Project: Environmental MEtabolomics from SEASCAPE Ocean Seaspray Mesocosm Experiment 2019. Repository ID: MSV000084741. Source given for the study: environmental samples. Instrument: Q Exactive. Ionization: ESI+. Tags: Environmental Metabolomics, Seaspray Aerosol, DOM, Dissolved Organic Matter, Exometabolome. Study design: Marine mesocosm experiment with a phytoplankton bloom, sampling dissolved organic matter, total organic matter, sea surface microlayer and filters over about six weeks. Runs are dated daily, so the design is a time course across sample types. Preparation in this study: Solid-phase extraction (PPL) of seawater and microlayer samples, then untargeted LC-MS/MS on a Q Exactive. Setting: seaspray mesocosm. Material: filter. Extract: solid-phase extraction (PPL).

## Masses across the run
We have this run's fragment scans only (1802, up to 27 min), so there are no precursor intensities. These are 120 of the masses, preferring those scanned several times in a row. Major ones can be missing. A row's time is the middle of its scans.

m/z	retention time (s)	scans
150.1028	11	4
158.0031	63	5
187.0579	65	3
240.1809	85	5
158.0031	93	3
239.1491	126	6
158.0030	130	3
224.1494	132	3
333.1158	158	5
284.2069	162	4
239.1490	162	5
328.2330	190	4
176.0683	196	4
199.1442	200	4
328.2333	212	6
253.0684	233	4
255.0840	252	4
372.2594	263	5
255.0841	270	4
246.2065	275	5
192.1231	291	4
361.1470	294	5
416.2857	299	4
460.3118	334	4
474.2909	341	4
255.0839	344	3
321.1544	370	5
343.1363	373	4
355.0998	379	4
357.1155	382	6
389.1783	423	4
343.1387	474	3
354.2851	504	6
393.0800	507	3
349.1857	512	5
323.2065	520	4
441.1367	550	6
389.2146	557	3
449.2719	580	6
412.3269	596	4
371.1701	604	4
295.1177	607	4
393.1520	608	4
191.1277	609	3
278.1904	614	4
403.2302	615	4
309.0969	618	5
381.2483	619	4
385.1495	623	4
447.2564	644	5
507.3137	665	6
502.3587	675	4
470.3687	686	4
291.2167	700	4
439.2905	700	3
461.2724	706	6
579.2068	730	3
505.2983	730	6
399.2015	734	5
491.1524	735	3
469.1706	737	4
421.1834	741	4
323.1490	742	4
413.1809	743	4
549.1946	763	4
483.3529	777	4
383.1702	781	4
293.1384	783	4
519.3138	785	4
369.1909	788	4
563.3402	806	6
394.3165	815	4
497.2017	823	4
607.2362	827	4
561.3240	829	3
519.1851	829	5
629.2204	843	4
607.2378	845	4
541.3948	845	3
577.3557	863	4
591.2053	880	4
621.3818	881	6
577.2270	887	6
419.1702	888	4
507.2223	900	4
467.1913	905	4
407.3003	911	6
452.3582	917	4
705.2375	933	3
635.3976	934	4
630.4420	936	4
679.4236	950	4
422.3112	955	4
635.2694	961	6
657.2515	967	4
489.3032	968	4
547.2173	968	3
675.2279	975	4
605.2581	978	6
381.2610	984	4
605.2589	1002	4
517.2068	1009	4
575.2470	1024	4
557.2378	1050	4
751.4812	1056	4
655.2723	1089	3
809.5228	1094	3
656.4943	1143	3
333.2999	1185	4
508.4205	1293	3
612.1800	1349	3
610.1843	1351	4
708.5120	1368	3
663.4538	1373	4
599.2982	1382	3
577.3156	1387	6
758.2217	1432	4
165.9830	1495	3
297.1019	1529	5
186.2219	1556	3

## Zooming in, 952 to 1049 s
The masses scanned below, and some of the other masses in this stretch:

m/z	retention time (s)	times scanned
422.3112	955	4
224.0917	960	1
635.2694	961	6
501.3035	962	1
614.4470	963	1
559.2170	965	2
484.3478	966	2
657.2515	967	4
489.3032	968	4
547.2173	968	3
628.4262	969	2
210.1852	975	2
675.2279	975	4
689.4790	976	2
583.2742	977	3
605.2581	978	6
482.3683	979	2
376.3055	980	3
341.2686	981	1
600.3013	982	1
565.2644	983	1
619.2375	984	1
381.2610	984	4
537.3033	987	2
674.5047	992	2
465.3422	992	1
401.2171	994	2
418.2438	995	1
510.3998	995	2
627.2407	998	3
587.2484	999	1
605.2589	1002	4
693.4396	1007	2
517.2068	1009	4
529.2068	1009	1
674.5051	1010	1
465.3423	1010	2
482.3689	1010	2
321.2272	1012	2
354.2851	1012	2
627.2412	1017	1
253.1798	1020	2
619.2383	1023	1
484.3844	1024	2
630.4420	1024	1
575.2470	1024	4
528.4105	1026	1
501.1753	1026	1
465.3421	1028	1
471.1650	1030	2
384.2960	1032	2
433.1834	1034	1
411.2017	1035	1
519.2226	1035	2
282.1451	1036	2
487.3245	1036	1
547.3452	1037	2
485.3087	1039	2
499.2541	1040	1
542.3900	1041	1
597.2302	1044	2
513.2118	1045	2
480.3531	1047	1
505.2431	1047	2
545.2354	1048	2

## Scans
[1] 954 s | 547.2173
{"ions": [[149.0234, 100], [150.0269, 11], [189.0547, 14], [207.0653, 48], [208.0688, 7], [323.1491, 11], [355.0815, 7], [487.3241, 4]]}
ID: Likely formula C28H34O11 ([M+H]+, ion C28H35O11+). This ion alone may not settle the call.
Peak assignments:
355.0815 C19H15O7+ (C9H20O4 lost)
323.1491 C17H23O6+
207.0653 C11H11O4+
189.0547 C11H9O3+
149.0234 C8H5O3+

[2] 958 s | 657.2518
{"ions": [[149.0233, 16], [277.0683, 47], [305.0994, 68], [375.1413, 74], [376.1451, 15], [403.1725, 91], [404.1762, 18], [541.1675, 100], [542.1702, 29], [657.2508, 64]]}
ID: Likely formula C32H42O13 ([M+Na]+, ion C32H42NaO13+).
Peak assignments:
657.2508 C32H42NaO13+ (precursor)
541.1675 C26H30NaO11+ (C6H12O2 lost)
403.1725 C20H28NaO7+
375.1413 C18H24NaO7+
305.0994 C14H18NaO6+
277.0683 C12H14NaO6+
149.0233 C8H5O3+

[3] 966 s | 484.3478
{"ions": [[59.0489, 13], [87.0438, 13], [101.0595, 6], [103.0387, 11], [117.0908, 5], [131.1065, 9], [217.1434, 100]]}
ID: Formula candidates: C23H50NO9+, score 0.85. The first would be C23H46O9 as [M+NH4]+. Under C23H50NO9+: assigned product ions: 217.1434 C11H21O4+, 131.1065 C7H15O2+, 117.0908 C6H13O2+, 103.0387 C4H7O3+, 101.0595 C5H9O2+, 87.0438 C4H7O2+, 59.0489 C3H7O+.

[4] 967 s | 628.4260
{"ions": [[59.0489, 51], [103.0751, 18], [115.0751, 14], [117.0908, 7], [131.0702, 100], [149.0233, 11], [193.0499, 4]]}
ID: Likely formula C30H58O12 ([M+NH4]+, ion C30H62NO12+).
Peak assignments:
193.0499 C10H9O4+
149.0233 C8H5O3+
131.0702 C6H11O3+
117.0908 C6H13O2+
115.0751 C6H11O2+
103.0751 C5H11O2+
59.0489 C3H7O+

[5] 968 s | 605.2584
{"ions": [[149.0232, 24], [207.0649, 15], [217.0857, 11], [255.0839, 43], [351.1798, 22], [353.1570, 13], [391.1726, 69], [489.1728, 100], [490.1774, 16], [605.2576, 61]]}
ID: Likely formula C29H42O12 ([M+Na]+, ion C29H42NaO12+).
Peak assignments:
605.2576 C29H42NaO12+ (precursor)
489.1728 C23H30NaO10+ (C6H12O2 lost)
391.1726 C19H28NaO7+
353.1570 C16H26NaO7+
351.1798 C19H27O6+
255.0839 C10H16NaO6+
217.0857 C13H13O3+
207.0649 C11H11O4+
149.0232 C8H5O3+

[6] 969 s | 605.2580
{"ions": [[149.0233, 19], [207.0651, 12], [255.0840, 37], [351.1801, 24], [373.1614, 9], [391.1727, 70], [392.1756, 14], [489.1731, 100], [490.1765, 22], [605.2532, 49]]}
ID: Likely formula C29H42O12 ([M+Na]+, ion C29H42NaO12+).
Peak assignments:
605.2532 C29H42NaO12+ (precursor)
489.1731 C23H30NaO10+ (C6H12O2 lost)
391.1727 C19H28NaO7+
373.1614 C19H26NaO6+
351.1801 C19H27O6+
255.0840 C10H16NaO6+
207.0651 C11H11O4+
149.0233 C8H5O3+

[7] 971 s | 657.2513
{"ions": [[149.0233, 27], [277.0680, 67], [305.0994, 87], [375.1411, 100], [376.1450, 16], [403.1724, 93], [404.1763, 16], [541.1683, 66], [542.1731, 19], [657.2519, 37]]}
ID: Likely formula C32H42O13 ([M+Na]+, ion C32H42NaO13+).
Peak assignments:
657.2519 C32H42NaO13+ (precursor)
541.1683 C26H30NaO11+ (C6H12O2 lost)
403.1724 C20H28NaO7+
375.1411 C18H24NaO7+
305.0994 C14H18NaO6+
277.0680 C12H14NaO6+
149.0233 C8H5O3+

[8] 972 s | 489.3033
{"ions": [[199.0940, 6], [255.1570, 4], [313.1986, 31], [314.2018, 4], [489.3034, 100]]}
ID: Formula candidates: C23H46NaO9+, score 0.60. The first would be C23H46O9 as [M+Na]+. Under C23H46NaO9+: assigned product ions: 313.1986 C15H30NaO5+, 255.1570 C12H24NaO4+, 199.0940 C8H16NaO4+.

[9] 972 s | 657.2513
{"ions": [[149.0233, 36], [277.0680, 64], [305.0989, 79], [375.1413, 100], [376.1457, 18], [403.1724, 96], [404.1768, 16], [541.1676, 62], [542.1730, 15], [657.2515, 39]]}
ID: Likely formula C32H42O13 ([M+Na]+, ion C32H42NaO13+).
Peak assignments:
657.2515 C32H42NaO13+ (precursor)
541.1676 C26H30NaO11+ (C6H12O2 lost)
403.1724 C20H28NaO7+
375.1413 C18H24NaO7+
305.0989 C14H18NaO6+
277.0680 C12H14NaO6+
149.0233 C8H5O3+

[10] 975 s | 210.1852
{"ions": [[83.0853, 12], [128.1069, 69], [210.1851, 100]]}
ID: The ion is C13H24NO+.
Peak assignments:
210.1851 C13H24NO+ (precursor)
128.1069 C7H14NO+ (C6H10 lost)
83.0853 C6H11+ (C7H13NO lost)
Candidates for C13H23NO [M+H]+, with the chance of each:
N,N-dicyclohexylformamide, O=CN(C1CCCCC1)C1CCCCC1, p=0.22
N-cyclohexylcyclohexanecarboxamide, O=C(NC1CCCCC1)C1CCCCC1, p=0.05
not listed, p=0.73

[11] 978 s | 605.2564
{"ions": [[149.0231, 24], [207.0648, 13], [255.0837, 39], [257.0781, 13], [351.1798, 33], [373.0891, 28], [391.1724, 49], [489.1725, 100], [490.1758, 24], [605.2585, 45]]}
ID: Likely formula C29H42O12 ([M+Na]+, ion C29H42NaO12+).
Peak assignments:
605.2585 C29H42NaO12+ (precursor)
489.1725 C23H30NaO10+ (C6H12O2 lost)
391.1724 C19H28NaO7+
373.0891 C17H18NaO8+
351.1798 C19H27O6+
257.0781 C13H14NaO4+
255.0837 C10H16NaO6+
207.0648 C11H11O4+
149.0231 C8H5O3+

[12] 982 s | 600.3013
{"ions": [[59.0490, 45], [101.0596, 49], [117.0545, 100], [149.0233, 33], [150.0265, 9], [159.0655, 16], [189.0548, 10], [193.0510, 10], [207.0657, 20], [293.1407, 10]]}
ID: This mass peaks at the same time as that of scan 5, and the two masses fit one molecule, C29H42O12, as [M+Na]+ there and [M+NH4]+ here. That would make the ion C29H46NO12+.
Peak assignments:
293.1407 C19H19NO2+•
207.0657 C11H11O4+
189.0548 C11H9O3+
159.0655 C7H11O4+
149.0233 C8H5O3+
117.0545 C5H9O3+
101.0596 C5H9O2+
59.0490 C3H7O+

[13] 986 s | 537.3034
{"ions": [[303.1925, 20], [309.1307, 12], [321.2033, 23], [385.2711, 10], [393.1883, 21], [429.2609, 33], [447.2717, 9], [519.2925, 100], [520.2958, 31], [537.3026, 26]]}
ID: Likely formula C27H46O9 ([M+Na]+, ion C27H46NaO9+).
Peak assignments:
537.3026 C27H46NaO9+ (precursor)
519.2925 C27H44NaO8+ (H2O lost)
447.2717 C24H40NaO6+ (C3H6O3 lost)
429.2609 C24H38NaO5+ (C3H8O4 lost)
393.1883 C19H30NaO7+ (C8H16O2 lost)
385.2711 C23H38NaO3+ (C4H8O6 lost)
321.2033 C17H30NaO4+
309.1307 C14H22NaO6+
303.1925 C17H28NaO3+

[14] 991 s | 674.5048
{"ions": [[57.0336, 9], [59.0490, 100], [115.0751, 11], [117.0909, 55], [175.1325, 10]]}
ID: PPG (11), CC(O)COC(C)COC(C)COC(C)COC(C)COC(C)COC(C)COC(C)COC(C)COC(C)COC(C)CO; C33H68O12, [M+NH4]+. No standard was run. Likely class: Organooxygen compounds.
Peak assignments:
175.1325 C9H19O3+
117.0909 C6H13O2+
115.0751 C6H11O2+
59.0490 C3H7O+
57.0336 C3H5O+
Candidates for C33H68O12 [M+NH4]+, with the chance of each:
PPG (11), CC(O)COC(C)COC(C)COC(C)COC(C)COC(C)COC(C)COC(C)COC(C)COC(C)COC(C)CO, p=0.94
not listed, p=0.06

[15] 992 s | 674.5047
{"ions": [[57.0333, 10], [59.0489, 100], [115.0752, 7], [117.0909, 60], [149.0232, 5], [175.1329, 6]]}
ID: PPG (11), CC(O)COC(C)COC(C)COC(C)COC(C)COC(C)COC(C)COC(C)COC(C)COC(C)COC(C)CO; C33H68O12, [M+NH4]+. No standard was run. Likely class: Organooxygen compounds.
Peak assignments:
175.1329 C9H19O3+
149.0232 C8H5O3+
117.0909 C6H13O2+
115.0752 C6H11O2+
59.0489 C3H7O+
57.0333 C3H5O+
Candidates for C33H68O12 [M+NH4]+, with the chance of each:
PPG (11), CC(O)COC(C)COC(C)COC(C)COC(C)COC(C)COC(C)COC(C)COC(C)COC(C)COC(C)CO, p=0.94
not listed, p=0.06

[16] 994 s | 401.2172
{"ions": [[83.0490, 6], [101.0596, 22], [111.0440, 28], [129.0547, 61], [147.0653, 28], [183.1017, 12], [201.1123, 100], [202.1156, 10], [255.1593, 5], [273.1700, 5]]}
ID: The ion is C20H33O8+. Likely class: Carboxylic acids and derivatives.
Peak assignments:
273.1700 C14H25O5+ (C6H8O3 lost)
255.1593 C14H23O4+ (C6H10O4 lost)
201.1123 C10H17O4+
183.1017 C10H15O3+
147.0653 C6H11O4+
129.0547 C6H9O3+
111.0440 C6H7O2+
101.0596 C5H9O2+
83.0490 C5H7O+

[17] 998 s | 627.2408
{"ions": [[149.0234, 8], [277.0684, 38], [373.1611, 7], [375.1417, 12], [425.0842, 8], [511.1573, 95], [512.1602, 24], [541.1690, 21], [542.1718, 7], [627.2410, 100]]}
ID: Likely formula C31H40O12 ([M+Na]+, ion C31H40NaO12+).
Peak assignments:
627.2410 C31H40NaO12+ (precursor)
511.1573 C25H28NaO10+ (C6H12O2 lost)
425.0842 C20H18NaO9+
375.1417 C18H24NaO7+
373.1611 C19H26NaO6+
277.0684 C12H14NaO6+
149.0234 C8H5O3+

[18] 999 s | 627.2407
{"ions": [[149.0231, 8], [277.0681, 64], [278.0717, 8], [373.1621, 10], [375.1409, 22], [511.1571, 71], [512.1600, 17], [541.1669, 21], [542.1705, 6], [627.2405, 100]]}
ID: Likely formula C31H40O12 ([M+Na]+, ion C31H40NaO12+).
Peak assignments:
627.2405 C31H40NaO12+ (precursor)
541.1669 C26H30NaO11+ (C5H10O lost)
511.1571 C25H28NaO10+ (C6H12O2 lost)
375.1409 C18H24NaO7+
373.1621 C19H26NaO6+
277.0681 C12H14NaO6+
149.0231 C8H5O3+

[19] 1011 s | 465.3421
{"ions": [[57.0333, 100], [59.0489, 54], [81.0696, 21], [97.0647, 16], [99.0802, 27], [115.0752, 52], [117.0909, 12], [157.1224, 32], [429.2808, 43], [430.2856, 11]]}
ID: Likely formula C24H48O8 ([M+H]+, ion C24H49O8+). Likely class: Organooxygen compounds.
Peak assignments:
157.1224 C9H17O2+
117.0909 C6H13O2+
115.0752 C6H11O2+
99.0802 C6H11O+
97.0647 C6H9O+
81.0696 C6H9+
59.0489 C3H7O+
57.0333 C3H5O+
Candidates, with the chance of each:
C=CCOCC(C)OCC(C)OCC(C)OCC(C)OCC(C)OCC(C)OCC(C)O as [M+H]+ (in silico), p=0.12
PPG (8), CC(O)COC(C)COC(C)COC(C)COC(C)COC(C)COC(C)COC(C)CO as [M+H-H2O]+, p=0.10
C=CCOCC(C)OCC(C)OCC(C)O as [2M+H]+, p=0.04
2-[2-(2-prop-2-enoxypropoxy)propoxy]propan-1-ol, C=CCOC(C)COC(C)COC(C)CO as [2M+H]+, p=0.04
not listed, p=0.70

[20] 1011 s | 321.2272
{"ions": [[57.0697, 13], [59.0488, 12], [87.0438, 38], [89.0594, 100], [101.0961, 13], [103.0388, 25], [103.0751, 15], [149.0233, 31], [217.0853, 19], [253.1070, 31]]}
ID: Likely formula C16H32O6 ([M+H]+, ion C16H33O6+). Likely class: Carboxylic acids and derivatives.
Peak assignments:
103.0751 C5H11O2+
103.0388 C4H7O3+
101.0961 C6H13O+
89.0594 C4H9O2+
87.0438 C4H7O2+
59.0488 C3H7O+
57.0697 C4H9+
Candidates for C16H32O6 [M+H]+, with the chance of each:
2-(2-butoxyethoxy)ethyl 2-(2-butoxyethoxy)acetate, CCCCOCCOCCOC(=O)COCCOCCCC, p=0.12
CCCCOCCOCCOCC(=O)OCCOCCCC (in silico), p=0.08
not listed, p=0.80

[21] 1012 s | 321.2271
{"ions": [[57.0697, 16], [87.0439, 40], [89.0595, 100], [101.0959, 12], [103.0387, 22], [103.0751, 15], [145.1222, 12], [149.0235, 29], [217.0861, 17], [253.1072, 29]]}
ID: Likely formula C16H32O6 ([M+H]+, ion C16H33O6+). Likely class: Carboxylic acids and derivatives.
Peak assignments:
145.1222 C8H17O2+ (C8H16O4 lost)
103.0751 C5H11O2+
103.0387 C4H7O3+
101.0959 C6H13O+
89.0595 C4H9O2+
87.0439 C4H7O2+
57.0697 C4H9+
Candidates for C16H32O6 [M+H]+, with the chance of each:
2-(2-butoxyethoxy)ethyl 2-(2-butoxyethoxy)acetate, CCCCOCCOCCOC(=O)COCCOCCCC, p=0.12
CCCCOCCOCCOCC(=O)OCCOCCCC (in silico), p=0.08
not listed, p=0.80

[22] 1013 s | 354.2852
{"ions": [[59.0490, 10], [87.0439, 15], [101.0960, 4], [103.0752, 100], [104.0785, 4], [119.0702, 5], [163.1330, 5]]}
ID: Likely formula C17H36O6 ([M+NH4]+, ion C17H40NO6+). Likely class: Organooxygen compounds.
Peak assignments:
163.1330 C8H19O3+ (C9H21NO3 lost)
119.0702 C5H11O3+
103.0752 C5H11O2+
101.0960 C6H13O+
87.0439 C4H7O2+
59.0490 C3H7O+
Candidates for C17H36O6 [M+NH4]+, with the chance of each:
CCCCOCCOCCOCOCCOCCOCCCC, p=0.42
not listed, p=0.58

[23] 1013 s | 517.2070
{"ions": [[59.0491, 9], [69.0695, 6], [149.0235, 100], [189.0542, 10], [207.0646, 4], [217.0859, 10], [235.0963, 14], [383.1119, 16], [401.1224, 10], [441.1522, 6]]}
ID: Ion formula probably C27H33O10+.
Peak assignments:
401.1224 C21H21O8+ (C6H12O2 lost)
383.1119 C21H19O7+ (C6H14O3 lost)
235.0963 C13H15O4+
217.0859 C13H13O3+
207.0646 C11H11O4+
189.0542 C11H9O3+
149.0235 C8H5O3+
69.0695 C5H9+
59.0491 C3H7O+

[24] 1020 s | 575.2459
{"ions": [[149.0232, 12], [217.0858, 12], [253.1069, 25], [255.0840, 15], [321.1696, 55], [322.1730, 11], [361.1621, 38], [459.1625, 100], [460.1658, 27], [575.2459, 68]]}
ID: Likely formula C28H40O11 ([M+Na]+, ion C28H40NaO11+).
Peak assignments:
575.2459 C28H40NaO11+ (precursor)
459.1625 C22H28NaO9+ (C6H12O2 lost)
361.1621 C18H26NaO6+
321.1696 C18H25O5+
255.0840 C10H16NaO6+
253.1069 C13H17O5+
217.0858 C13H13O3+
149.0232 C8H5O3+

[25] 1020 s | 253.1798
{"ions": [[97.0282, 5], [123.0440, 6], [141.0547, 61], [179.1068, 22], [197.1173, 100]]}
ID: Likely formula C15H24O3 ([M+H]+, ion C15H25O3+).
Peak assignments:
197.1173 C11H17O3+ (C4H8 lost)
179.1068 C11H15O2+ (C4H10O lost)
141.0547 C7H9O3+ (C8H16 lost)
123.0440 C7H7O2+ (C8H18O lost)
97.0282 C5H5O2+ (C10H20O lost)
Candidates for C15H24O3 [M+H]+, with the chance of each:
5,7-ditert-butyl-8-oxabicyclo[3.2.1]octane-3,6-dione, CC(C)(C)C1C(=O)C2(C(C)(C)C)CC(=O)CC1O2, p=0.09
CC(C)(C)CC(=O)C=CC=CC(=O)OC(C)(C)C (in silico), p=0.04
not listed, p=0.87

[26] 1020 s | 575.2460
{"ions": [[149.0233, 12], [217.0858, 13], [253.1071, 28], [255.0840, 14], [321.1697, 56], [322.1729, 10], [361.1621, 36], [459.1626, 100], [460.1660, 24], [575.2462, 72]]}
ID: Likely formula C28H40O11 ([M+Na]+, ion C28H40NaO11+).
Peak assignments:
575.2462 C28H40NaO11+ (precursor)
459.1626 C22H28NaO9+ (C6H12O2 lost)
361.1621 C18H26NaO6+
321.1697 C18H25O5+
255.0840 C10H16NaO6+
253.1071 C13H17O5+
217.0858 C13H13O3+
149.0233 C8H5O3+

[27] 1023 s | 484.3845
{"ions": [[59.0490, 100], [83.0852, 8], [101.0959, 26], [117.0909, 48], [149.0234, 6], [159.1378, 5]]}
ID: Likely formula C24H50O8 ([M+NH4]+, ion C24H54NO8+). Likely class: Organooxygen compounds.
Peak assignments:
159.1378 C9H19O2+
117.0909 C6H13O2+
101.0959 C6H13O+
83.0852 C6H11+
59.0490 C3H7O+
Candidates for C24H50O8 [M+NH4]+, with the chance of each:
CCCOC(C)COC(C)COC(C)COC(C)COC(C)COC(C)COC(C)CO, p=0.33
CC(O)COC(C)COC(C)COC(C)COC(C)COC(C)COC(C)COC(C)C (in silico), p=0.13
not listed, p=0.54

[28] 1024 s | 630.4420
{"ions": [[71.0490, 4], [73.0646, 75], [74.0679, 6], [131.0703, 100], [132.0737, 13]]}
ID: Low-mass fragments fit 131.0703 C6H11O3+, 73.0646 C4H9O+. Formula candidates: C30H64NO12+, score 0.42.

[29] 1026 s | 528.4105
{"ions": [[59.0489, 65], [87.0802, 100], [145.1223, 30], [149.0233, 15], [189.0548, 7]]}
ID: Likely formula C26H54O9 ([M+NH4]+, ion C26H58NO9+). Likely class: Organooxygen compounds.
Peak assignments:
149.0233 C8H5O3+
145.1223 C8H17O2+
87.0802 C5H11O+
59.0489 C3H7O+
Candidates for C26H54O9 [M+NH4]+, with the chance of each:
CCOCC(C)OCC(C)OCC(C)OCC(C)OCC(C)OCC(C)OCC(C)OCC(C)O, p=0.36
CCOC(C)COC(C)COC(C)COC(C)COC(C)COC(C)COC(C)COC(C)CO, p=0.14
not listed, p=0.50

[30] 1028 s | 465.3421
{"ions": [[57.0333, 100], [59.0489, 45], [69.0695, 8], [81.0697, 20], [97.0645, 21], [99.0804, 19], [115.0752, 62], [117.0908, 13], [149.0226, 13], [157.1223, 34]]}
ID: The ion is C24H49O8+. Likely class: Organooxygen compounds.
Peak assignments:
157.1223 C9H17O2+
149.0226 C8H5O3+
117.0908 C6H13O2+
115.0752 C6H11O2+
99.0804 C6H11O+
97.0645 C6H9O+
81.0697 C6H9+
69.0695 C5H9+
59.0489 C3H7O+
57.0333 C3H5O+

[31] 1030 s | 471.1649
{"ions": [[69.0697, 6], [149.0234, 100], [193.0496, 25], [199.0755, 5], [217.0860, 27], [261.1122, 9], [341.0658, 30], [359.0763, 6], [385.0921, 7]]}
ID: Precursor ion composition C25H27O9+; no structure assigned.
Peak assignments:
385.0921 C20H17O8+ (C5H10O lost)
359.0763 C18H15O8+ (C7H12O lost)
341.0658 C18H13O7+ (C7H14O2 lost)
261.1122 C15H17O4+
217.0860 C13H13O3+
199.0755 C13H11O2+
193.0496 C10H9O4+
149.0234 C8H5O3+
69.0697 C5H9+

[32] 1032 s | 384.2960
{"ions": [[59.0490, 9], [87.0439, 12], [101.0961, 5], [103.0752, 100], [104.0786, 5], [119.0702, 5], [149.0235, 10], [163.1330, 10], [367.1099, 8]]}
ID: Likely formula C18H38O7 ([M+NH4]+, ion C18H42NO7+).
Peak assignments:
163.1330 C8H19O3+
119.0702 C5H11O3+
103.0752 C5H11O2+
101.0961 C6H13O+
87.0439 C4H7O2+
59.0490 C3H7O+
Candidates for C18H38O7 [M+NH4]+, with the chance of each:
CCCCOCCOCCOCOCOCCOCCOCCCC (in silico), p=0.21
not listed, p=0.79

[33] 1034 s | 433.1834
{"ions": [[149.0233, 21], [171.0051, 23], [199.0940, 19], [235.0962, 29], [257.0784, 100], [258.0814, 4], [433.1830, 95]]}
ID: Likely formula C21H30O8 ([M+Na]+, ion C21H30NaO8+).
Peak assignments:
433.1830 C21H30NaO8+ (precursor)
257.0784 C13H14NaO4+ (C8H16O4 lost)
235.0962 C13H15O4+ (C8H15NaO4 lost)
199.0940 C8H16NaO4+
149.0233 C8H5O3+

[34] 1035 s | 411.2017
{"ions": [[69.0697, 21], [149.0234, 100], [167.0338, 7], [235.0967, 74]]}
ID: Elutes with scan 33, and the two masses fit one molecule, C21H30O8, as [M+Na]+ there and [M+H]+ here. That would make the ion C21H31O8+.
Peak assignments:
235.0967 C13H15O4+ (C8H16O4 lost)
167.0338 C8H7O4+
149.0234 C8H5O3+
69.0697 C5H9+

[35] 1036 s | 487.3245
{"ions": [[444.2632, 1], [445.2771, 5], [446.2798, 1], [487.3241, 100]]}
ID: The ion is C24H48NaO8+.
Peak assignments:
487.3241 C24H48NaO8+ (precursor)
445.2771 C21H42NaO8+ (C3H6 lost)

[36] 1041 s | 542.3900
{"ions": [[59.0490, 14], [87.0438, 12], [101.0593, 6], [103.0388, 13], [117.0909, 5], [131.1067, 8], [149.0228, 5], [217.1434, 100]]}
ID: Ion formula probably C26H56NO10+. The call may need more than this one scan.
Peak assignments:
217.1434 C11H21O4+
149.0228 C8H5O3+
131.1067 C7H15O2+
117.0909 C6H13O2+
103.0388 C4H7O3+
101.0593 C5H9O2+
87.0438 C4H7O2+
59.0490 C3H7O+

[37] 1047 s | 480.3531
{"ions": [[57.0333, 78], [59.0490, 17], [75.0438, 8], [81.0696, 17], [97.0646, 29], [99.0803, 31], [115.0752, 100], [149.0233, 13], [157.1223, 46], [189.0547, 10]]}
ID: Likely formula C24H46O8 ([M+NH4]+, ion C24H50NO8+).
Peak assignments:
189.0547 C11H9O3+
157.1223 C9H17O2+
149.0233 C8H5O3+
115.0752 C6H11O2+
99.0803 C6H11O+
97.0646 C6H9O+
81.0696 C6H9+
75.0438 C3H7O2+
59.0490 C3H7O+
57.0333 C3H5O+

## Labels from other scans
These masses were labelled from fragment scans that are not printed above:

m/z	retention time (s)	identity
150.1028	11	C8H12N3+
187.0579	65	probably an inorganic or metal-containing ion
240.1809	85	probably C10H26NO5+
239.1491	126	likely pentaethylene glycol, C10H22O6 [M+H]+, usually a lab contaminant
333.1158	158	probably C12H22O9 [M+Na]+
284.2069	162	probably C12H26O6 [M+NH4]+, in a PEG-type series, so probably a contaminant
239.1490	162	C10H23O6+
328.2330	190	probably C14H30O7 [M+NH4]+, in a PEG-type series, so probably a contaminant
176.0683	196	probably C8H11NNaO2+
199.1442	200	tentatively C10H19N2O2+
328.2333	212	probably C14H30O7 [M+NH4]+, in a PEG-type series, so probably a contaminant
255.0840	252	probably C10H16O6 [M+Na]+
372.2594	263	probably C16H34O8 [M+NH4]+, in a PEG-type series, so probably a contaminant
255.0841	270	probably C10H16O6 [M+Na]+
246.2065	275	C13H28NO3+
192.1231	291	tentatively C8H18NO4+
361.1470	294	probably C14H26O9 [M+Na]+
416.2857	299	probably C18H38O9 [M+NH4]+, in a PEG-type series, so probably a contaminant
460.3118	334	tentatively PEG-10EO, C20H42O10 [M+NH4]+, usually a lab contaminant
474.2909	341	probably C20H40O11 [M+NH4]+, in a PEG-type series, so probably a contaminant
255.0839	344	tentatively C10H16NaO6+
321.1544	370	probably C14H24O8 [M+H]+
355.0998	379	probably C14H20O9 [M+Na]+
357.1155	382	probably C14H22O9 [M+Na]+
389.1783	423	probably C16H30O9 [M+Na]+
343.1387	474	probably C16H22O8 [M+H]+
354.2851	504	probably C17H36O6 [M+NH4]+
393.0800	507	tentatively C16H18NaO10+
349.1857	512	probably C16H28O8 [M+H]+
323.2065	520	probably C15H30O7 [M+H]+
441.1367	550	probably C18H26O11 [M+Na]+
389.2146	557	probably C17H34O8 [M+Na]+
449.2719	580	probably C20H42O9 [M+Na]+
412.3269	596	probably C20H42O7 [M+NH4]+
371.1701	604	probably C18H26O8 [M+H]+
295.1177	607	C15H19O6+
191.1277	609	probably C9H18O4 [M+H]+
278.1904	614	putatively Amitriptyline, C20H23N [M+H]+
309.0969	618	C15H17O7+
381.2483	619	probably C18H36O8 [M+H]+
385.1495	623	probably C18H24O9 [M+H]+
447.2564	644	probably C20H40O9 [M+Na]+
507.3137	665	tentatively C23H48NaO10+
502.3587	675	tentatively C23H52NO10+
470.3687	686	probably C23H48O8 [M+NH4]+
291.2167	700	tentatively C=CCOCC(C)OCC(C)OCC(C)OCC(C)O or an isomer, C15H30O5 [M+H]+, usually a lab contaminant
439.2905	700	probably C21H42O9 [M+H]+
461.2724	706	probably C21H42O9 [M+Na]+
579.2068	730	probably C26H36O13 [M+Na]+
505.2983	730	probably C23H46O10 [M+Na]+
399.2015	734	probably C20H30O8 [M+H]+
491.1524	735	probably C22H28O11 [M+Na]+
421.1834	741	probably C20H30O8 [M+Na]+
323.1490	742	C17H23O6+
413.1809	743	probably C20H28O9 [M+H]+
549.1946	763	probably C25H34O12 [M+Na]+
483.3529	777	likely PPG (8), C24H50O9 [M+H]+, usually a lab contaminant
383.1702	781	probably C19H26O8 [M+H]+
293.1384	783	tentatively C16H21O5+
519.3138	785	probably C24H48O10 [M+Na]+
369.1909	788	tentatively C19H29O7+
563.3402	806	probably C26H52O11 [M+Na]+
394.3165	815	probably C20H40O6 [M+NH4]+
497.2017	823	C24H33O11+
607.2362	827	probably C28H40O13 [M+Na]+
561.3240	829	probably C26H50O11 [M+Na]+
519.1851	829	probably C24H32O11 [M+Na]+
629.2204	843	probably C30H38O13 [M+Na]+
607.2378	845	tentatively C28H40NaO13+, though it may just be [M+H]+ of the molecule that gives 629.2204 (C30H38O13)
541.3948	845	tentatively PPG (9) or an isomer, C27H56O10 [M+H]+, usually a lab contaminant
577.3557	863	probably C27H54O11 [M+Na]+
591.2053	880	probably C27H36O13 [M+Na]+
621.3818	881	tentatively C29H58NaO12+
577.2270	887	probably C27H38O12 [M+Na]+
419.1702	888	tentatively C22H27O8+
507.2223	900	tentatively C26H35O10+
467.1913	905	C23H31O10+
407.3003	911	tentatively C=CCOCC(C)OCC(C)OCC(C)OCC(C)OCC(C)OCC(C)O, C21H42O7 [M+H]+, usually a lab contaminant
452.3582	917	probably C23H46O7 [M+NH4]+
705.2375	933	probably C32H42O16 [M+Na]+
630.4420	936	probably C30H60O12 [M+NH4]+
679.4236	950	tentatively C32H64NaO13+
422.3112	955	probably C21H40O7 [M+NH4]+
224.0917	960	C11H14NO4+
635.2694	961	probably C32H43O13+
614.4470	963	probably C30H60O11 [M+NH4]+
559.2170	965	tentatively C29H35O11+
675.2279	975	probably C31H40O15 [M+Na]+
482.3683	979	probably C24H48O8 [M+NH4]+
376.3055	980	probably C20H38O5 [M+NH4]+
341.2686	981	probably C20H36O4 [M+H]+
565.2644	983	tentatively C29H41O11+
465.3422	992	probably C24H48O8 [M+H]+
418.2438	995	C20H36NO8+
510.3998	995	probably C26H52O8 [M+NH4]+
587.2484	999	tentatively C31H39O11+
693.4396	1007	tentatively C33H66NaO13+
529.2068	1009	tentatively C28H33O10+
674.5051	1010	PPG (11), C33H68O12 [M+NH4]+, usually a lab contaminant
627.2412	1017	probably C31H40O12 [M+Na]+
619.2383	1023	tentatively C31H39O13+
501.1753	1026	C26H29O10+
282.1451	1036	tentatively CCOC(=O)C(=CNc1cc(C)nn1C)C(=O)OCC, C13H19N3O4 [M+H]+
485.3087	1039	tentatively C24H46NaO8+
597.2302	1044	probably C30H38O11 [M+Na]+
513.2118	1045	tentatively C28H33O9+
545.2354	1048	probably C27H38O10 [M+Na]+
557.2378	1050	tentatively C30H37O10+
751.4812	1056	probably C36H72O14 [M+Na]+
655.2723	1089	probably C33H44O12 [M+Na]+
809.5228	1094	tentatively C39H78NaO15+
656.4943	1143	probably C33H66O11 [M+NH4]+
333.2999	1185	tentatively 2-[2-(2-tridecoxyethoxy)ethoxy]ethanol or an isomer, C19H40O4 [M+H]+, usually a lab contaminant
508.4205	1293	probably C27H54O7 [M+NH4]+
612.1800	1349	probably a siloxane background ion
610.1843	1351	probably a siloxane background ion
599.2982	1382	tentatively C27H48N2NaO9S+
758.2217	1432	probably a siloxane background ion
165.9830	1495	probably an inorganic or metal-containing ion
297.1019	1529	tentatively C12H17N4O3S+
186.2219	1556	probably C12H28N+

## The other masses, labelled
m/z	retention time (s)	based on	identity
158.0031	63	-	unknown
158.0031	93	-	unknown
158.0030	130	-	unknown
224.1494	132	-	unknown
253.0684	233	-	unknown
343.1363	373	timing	probably [M+Na]+ of the molecule that gives 321.1544 (C14H24O8)
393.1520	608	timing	probably [M+Na]+ of the molecule that gives 371.1701 (C18H26O8)
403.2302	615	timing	probably [M+Na]+ of the molecule that gives 381.2483 (C18H36O8)
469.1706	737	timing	probably [M+H]+ of the molecule that gives 491.1524 (C22H28O11)
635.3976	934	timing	probably [M+Na]+ of the molecule that gives 630.4420 (C30H60O12)
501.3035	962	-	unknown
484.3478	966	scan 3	unknown
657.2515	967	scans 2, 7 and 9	probably C32H42O13 [M+Na]+
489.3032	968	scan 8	unknown
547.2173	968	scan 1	probably C28H34O11 [M+H]+
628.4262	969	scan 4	probably C30H58O12 [M+NH4]+
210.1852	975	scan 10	C13H24NO+
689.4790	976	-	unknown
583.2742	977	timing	probably [M+H]+ of the molecule that gives 600.3013 (C29H42O12)
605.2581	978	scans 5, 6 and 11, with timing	probably [M+Na]+ of the molecule that gives 600.3013 (C29H42O12)
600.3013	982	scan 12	probably C29H42O12 [M+NH4]+
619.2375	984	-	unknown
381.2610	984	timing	probably [M+Na]+ of the molecule that gives 376.3055 (C20H38O5)
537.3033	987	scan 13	probably C27H46O9 [M+Na]+
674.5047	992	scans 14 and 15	PPG (11), C33H68O12 [M+NH4]+, usually a lab contaminant
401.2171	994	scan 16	C20H33O8+
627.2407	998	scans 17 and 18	probably C31H40O12 [M+Na]+
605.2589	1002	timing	probably [M+H]+ of the molecule that gives 627.2407 (C31H40O12)
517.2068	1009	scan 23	tentatively C27H33O10+
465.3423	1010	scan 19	probably C24H48O8 [M+H]+
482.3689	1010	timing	probably [M+NH4]+ of the molecule that gives 465.3423 (C24H48O8)
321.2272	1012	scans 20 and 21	probably C16H32O6 [M+H]+
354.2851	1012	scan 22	probably C17H36O6 [M+NH4]+
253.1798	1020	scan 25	probably C15H24O3 [M+H]+
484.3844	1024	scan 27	probably C24H50O8 [M+NH4]+
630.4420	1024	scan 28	unknown
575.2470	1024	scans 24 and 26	probably C28H40O11 [M+Na]+
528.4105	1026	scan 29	probably C26H54O9 [M+NH4]+
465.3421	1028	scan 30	C24H49O8+
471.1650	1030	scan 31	C25H27O9+
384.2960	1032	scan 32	probably C18H38O7 [M+NH4]+
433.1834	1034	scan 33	probably C21H30O8 [M+Na]+
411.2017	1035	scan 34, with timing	probably [M+H]+ of the molecule that gives 433.1834 (C21H30O8)
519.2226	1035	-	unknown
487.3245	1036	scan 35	C24H48NaO8+
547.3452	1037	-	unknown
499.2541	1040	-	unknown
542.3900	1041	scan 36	tentatively C26H56NO10+
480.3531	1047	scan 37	probably C24H46O8 [M+NH4]+
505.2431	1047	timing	probably [M+H-H2O]+ of the molecule that gives 545.2354 (C27H38O10)
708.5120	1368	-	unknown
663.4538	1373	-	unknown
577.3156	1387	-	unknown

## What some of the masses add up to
- At 370 s, 2 masses probably come from one molecule, C14H24O8: 321.1544 [M+H]+ and 343.1363 [M+Na]+.
- At 604 s, 2 masses probably come from one molecule, C18H26O8: 371.1701 [M+H]+ and 393.1520 [M+Na]+.
- At 619 s, 2 masses probably come from one molecule, C18H36O8: 381.2483 [M+H]+ and 403.2302 [M+Na]+.
- At 735 s, 2 masses probably come from one molecule, C22H28O11: 491.1524 [M+Na]+ and 469.1706 [M+H]+.
- At 936 s, 2 masses probably come from one molecule, C30H60O12: 630.4420 [M+NH4]+ and 635.3976 [M+Na]+.
- At 980 s, 2 masses probably come from one molecule, C20H38O5: 376.3055 [M+NH4]+ and 381.2610 [M+Na]+.
- At 982 s, 3 masses probably come from one molecule, C29H42O12: 600.3013 [M+NH4]+, 583.2742 [M+H]+ and 605.2581 [M+Na]+.
- At 998 s, 2 masses probably come from one molecule, C31H40O12: 627.2407 [M+Na]+ and 605.2589 [M+H]+.
- At 1010 s, 2 masses probably come from one molecule, C24H48O8: 465.3423 [M+H]+ and 482.3689 [M+NH4]+.
- At 1034 s, 2 masses probably come from one molecule, C21H30O8: 433.1834 [M+Na]+ and 411.2017 [M+H]+.
- At 1048 s, 2 masses probably come from one molecule, C27H38O10: 545.2354 [M+Na]+ and 505.2431 [M+H-H2O]+.